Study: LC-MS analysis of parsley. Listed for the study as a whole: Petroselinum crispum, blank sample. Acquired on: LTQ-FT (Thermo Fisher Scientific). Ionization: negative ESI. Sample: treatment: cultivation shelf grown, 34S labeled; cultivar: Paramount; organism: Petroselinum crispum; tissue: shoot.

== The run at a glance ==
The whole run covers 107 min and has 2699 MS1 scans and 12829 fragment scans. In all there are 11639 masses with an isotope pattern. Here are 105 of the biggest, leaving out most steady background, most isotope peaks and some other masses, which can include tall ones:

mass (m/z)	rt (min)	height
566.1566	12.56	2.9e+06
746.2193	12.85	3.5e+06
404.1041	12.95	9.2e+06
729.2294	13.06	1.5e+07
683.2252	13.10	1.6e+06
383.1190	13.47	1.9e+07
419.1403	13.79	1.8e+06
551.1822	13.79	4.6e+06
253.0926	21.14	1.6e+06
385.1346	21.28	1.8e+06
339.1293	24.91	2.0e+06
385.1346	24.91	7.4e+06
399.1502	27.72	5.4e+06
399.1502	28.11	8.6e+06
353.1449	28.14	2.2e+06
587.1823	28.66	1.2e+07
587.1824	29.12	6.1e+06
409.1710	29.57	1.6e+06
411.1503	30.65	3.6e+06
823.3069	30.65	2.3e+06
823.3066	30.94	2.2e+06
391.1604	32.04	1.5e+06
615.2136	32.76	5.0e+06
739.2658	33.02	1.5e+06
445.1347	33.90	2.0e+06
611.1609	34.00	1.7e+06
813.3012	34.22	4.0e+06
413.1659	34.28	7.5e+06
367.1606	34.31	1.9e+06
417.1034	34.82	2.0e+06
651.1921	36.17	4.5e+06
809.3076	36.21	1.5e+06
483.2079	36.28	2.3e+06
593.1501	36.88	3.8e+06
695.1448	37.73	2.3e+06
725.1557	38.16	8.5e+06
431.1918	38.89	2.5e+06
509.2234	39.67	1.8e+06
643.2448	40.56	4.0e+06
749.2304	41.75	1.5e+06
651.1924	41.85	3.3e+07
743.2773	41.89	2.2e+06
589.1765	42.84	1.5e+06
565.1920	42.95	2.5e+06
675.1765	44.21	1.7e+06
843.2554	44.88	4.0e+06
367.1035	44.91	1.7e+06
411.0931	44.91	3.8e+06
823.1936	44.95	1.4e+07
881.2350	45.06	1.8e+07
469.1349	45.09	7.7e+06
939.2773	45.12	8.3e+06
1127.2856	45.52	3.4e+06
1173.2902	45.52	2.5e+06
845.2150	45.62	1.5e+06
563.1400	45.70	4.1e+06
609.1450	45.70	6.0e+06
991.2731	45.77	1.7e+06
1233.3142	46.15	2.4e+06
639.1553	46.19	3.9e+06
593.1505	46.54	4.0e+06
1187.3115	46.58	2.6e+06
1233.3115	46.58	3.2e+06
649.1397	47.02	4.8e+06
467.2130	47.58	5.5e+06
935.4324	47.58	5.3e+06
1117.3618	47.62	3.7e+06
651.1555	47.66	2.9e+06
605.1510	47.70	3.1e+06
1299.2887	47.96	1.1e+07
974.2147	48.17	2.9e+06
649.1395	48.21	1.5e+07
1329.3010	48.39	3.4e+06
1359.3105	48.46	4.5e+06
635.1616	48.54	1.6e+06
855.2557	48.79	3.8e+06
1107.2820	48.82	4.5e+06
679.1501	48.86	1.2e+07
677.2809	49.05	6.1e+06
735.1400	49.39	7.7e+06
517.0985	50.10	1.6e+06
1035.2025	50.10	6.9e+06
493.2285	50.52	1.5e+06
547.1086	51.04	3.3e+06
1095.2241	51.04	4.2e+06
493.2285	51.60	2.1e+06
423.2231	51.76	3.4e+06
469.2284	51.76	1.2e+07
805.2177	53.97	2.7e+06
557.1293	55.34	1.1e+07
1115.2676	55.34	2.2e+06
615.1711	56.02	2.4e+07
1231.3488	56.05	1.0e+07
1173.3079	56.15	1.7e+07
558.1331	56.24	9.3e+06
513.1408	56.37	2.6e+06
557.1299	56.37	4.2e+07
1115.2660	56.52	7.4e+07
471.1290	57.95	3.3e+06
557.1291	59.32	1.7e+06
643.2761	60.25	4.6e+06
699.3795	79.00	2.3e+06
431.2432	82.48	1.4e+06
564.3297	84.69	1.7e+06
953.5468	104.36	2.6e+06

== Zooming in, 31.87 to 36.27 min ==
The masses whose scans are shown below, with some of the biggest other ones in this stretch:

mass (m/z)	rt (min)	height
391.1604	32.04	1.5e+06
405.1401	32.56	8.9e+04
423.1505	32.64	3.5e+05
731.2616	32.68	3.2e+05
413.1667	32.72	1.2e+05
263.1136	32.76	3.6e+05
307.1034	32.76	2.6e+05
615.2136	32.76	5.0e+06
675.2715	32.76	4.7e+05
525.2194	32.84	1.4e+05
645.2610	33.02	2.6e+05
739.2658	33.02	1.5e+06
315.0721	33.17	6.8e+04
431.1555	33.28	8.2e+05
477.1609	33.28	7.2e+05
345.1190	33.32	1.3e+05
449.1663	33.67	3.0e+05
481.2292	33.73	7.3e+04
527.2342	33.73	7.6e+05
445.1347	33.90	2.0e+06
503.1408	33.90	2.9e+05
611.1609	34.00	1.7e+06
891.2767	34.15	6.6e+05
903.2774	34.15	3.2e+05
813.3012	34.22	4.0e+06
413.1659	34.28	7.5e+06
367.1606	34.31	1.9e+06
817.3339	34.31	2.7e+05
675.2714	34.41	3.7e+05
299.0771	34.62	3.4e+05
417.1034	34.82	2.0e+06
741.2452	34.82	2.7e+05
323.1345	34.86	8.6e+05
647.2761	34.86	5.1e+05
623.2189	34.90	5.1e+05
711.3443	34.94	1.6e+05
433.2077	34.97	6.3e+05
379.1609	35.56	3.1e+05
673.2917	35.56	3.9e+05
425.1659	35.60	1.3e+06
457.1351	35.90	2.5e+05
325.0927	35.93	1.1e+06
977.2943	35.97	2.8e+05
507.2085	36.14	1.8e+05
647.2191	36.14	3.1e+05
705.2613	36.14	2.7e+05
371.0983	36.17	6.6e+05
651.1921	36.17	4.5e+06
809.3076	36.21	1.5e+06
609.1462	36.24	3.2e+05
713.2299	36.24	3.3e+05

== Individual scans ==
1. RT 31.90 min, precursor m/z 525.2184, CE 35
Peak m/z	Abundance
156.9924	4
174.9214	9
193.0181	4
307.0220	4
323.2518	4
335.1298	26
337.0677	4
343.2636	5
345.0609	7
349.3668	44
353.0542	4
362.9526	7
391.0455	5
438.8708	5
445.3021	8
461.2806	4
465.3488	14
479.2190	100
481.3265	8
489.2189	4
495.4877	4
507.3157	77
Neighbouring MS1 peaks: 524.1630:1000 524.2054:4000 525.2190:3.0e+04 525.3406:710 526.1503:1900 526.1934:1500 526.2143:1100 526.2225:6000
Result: Tentative composition C22H37O14-. Much of the strong signal is not assigned to this ion.

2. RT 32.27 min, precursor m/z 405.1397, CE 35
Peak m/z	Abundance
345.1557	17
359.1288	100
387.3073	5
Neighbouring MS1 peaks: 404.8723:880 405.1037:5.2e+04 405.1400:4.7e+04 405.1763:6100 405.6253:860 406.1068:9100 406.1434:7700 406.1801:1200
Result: Tentative composition C17H25O11-. The spectrum may be mixed.

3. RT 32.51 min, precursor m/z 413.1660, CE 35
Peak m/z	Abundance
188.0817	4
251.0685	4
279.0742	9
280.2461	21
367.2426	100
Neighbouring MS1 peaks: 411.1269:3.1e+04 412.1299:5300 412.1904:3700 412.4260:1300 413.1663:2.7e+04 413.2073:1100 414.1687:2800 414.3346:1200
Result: Tentative composition C16H29O12-. Another ion of the same compound would help confirm this. Much of the strong signal is not assigned to this ion.

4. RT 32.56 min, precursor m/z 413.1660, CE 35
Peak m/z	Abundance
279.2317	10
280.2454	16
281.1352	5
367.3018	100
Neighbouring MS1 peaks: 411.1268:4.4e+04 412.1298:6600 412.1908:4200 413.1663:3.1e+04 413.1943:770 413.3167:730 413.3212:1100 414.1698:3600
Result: Tentative composition C16H29O12-. Another ion of the same compound would help confirm this. Much of the strong signal is not assigned to this ion.

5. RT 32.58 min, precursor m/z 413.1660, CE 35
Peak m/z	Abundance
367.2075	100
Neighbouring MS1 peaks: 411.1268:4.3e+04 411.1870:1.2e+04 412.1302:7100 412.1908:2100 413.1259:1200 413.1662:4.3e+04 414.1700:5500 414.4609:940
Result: Tentative composition C16H29O12-. Another ion of the same compound would help confirm this. Much of the strong signal is not assigned to this ion.

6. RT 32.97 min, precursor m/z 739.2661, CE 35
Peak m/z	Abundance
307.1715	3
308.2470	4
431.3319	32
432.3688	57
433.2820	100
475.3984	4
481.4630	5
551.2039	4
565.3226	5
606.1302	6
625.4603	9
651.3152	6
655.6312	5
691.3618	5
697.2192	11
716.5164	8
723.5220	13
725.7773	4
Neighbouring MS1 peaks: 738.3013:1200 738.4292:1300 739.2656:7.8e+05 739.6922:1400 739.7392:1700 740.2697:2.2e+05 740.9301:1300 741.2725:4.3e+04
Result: Neutral losses: C3H6 to 697.2192. Ranked ion formulas (unconfirmed): C26H52N4O14PS2- 0.29.

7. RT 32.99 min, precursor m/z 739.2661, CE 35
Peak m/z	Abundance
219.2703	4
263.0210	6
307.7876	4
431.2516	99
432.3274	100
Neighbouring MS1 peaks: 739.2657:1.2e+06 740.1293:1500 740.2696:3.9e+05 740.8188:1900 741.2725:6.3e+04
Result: Ranked ion formulas (unconfirmed): C36H43N4O11S- 0.09.

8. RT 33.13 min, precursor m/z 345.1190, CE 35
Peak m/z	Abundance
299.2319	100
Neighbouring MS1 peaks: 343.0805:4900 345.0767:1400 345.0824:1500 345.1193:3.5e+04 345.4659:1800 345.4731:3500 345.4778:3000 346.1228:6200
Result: Composition C15H21O9-; not identified further. A better scan would help confirm this. Much of the strong signal is not assigned to this ion.

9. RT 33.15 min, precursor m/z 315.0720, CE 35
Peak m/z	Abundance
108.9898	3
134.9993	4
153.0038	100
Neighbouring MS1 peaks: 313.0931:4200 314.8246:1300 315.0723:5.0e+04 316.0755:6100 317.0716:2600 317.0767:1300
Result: Tentative composition C13H15O9-. (p = 0.70)

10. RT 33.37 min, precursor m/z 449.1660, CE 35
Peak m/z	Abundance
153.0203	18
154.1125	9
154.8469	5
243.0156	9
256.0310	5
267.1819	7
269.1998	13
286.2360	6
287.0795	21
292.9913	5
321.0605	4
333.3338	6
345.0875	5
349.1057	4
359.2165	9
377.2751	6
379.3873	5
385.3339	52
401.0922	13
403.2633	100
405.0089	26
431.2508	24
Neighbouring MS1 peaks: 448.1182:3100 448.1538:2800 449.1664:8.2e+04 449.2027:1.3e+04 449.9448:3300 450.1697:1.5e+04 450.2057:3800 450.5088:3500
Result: Tentative composition C19H29O12-. Much of the strong signal is not assigned to this ion.

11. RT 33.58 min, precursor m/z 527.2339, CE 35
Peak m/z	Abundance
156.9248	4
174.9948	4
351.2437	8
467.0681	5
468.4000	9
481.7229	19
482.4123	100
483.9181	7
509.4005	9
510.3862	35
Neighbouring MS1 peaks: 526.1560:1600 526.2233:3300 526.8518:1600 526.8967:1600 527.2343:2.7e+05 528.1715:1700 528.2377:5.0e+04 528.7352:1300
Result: Tentative composition C22H39O14-. A better scan would help confirm this. Much of the strong signal is not assigned to this ion.

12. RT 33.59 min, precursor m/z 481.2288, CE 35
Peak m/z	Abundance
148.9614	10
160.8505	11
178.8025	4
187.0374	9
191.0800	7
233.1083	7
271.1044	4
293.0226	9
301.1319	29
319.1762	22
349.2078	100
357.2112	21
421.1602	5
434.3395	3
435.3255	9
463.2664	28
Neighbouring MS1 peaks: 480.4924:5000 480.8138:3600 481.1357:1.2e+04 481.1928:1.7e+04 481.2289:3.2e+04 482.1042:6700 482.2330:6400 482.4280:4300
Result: Tentative composition C21H37O12-. Another ion of the same compound would help confirm this. The spectrum may be mixed.

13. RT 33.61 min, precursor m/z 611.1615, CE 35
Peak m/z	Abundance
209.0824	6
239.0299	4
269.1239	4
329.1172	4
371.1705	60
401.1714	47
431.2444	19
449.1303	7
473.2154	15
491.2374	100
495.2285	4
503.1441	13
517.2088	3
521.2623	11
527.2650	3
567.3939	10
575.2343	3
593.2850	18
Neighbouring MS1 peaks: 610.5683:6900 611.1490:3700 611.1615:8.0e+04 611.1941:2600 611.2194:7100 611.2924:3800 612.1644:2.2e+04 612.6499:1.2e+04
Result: Tentative composition C27H31O16-. A better scan would help confirm this. Much of the strong signal is not assigned to this ion.

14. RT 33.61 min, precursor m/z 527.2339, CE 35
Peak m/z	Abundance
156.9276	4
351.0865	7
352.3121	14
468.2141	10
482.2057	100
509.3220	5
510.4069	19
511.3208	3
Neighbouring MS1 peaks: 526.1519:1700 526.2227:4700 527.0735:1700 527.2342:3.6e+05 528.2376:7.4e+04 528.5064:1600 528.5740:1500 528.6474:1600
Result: Tentative composition C22H39O14-. A better scan would help confirm this. Much of the strong signal is not assigned to this ion.

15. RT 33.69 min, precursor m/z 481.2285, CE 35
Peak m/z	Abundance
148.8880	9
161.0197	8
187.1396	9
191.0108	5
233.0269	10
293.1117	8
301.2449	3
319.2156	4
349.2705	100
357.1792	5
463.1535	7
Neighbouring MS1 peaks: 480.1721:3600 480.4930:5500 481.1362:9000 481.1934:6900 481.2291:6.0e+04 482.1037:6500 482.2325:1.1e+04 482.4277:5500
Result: Tentative composition C21H37O12-. Another ion of the same compound would help confirm this. Much of the strong signal is not assigned to this ion.

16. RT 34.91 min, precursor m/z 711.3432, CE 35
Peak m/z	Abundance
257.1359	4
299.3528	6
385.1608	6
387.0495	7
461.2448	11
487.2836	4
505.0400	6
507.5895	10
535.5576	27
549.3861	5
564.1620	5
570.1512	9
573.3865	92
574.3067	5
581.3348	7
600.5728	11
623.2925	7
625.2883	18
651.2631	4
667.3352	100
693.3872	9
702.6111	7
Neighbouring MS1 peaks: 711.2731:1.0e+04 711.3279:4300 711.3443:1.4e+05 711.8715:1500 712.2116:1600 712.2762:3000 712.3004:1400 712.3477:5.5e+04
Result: Ranked ion formulas (unconfirmed): C43H49F2N2O3S- 0.21.

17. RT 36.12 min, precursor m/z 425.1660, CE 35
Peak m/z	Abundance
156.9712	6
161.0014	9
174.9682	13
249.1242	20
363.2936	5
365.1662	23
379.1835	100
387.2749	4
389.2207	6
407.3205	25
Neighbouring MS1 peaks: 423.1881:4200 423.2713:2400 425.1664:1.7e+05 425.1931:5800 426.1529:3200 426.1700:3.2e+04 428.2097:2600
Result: Composition C17H29O12-; not identified further. A better scan would help confirm this. Much of the strong signal is not assigned to this ion.

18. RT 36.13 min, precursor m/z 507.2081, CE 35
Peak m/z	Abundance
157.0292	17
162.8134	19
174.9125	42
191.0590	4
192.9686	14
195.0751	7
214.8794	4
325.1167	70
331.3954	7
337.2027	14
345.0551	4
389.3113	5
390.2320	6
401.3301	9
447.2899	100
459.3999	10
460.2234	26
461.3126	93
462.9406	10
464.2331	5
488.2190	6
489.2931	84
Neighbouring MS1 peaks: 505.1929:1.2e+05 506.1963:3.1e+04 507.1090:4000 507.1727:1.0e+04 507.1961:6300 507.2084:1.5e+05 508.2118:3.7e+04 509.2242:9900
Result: Tentative composition C22H35O13-. Much of the strong signal is not assigned to this ion.

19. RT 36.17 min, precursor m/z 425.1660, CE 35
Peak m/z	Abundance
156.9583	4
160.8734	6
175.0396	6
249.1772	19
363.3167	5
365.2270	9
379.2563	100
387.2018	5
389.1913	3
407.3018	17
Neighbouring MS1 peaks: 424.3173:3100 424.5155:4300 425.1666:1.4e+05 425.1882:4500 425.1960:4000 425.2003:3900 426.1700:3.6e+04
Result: Composition C17H29O12-; not identified further. A better scan would help confirm this. Much of the strong signal is not assigned to this ion.

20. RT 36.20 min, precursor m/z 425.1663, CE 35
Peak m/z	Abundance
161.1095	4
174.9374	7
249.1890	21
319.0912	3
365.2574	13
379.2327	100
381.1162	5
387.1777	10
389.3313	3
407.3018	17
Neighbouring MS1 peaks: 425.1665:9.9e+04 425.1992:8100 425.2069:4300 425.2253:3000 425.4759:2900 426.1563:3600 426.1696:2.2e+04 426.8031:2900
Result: Composition C17H29O12-; not identified further. A better scan would help confirm this. Much of the strong signal is not assigned to this ion.

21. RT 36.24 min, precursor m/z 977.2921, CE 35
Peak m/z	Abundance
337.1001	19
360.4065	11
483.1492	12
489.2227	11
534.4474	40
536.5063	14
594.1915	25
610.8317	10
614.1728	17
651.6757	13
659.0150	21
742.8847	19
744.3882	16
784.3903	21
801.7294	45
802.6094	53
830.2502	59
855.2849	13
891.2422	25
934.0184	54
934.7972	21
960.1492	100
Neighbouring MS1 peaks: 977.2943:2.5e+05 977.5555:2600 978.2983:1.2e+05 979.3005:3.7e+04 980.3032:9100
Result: Tentative composition C45H53O24-. Much of the strong signal is not assigned to this ion.

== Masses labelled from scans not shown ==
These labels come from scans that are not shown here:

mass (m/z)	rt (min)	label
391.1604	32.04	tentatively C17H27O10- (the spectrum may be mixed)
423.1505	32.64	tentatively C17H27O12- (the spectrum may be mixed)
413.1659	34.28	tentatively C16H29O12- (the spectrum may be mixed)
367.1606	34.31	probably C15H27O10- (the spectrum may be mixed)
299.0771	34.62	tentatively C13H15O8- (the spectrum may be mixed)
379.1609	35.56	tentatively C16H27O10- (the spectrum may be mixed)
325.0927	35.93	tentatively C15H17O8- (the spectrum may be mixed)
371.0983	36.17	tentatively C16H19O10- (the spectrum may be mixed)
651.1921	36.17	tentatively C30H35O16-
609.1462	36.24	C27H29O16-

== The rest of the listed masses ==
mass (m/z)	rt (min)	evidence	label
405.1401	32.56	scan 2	tentatively C17H25O11- (the spectrum may be mixed)
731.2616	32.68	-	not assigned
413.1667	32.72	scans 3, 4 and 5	tentatively C16H29O12- (the spectrum may be mixed)
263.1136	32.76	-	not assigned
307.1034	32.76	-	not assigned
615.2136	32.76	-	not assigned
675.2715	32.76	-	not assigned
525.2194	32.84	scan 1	tentatively C22H37O14- (the spectrum may be mixed)
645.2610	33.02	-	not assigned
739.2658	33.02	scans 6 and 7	not assigned
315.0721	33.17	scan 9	tentatively C13H15O9-
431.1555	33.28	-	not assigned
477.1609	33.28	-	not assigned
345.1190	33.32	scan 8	probably C15H21O9- (the spectrum may be mixed)
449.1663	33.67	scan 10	tentatively C19H29O12- (the spectrum may be mixed)
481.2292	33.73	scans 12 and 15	tentatively C21H37O12- (the spectrum may be mixed)
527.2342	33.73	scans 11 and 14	tentatively C22H39O14- (the spectrum may be mixed)
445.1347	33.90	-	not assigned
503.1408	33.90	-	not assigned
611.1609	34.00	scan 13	tentatively C27H31O16- (the spectrum may be mixed)
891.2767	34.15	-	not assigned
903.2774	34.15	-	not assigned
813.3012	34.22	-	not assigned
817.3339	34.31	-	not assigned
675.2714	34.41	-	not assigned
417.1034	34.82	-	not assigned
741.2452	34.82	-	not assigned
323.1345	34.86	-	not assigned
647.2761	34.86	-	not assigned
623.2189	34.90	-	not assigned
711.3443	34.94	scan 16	not assigned
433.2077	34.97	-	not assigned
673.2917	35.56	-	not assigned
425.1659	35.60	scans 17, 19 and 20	probably C17H29O12- (the spectrum may be mixed)
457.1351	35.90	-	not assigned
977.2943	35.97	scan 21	tentatively C45H53O24- (the spectrum may be mixed)
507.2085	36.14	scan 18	tentatively C22H35O13- (the spectrum may be mixed)
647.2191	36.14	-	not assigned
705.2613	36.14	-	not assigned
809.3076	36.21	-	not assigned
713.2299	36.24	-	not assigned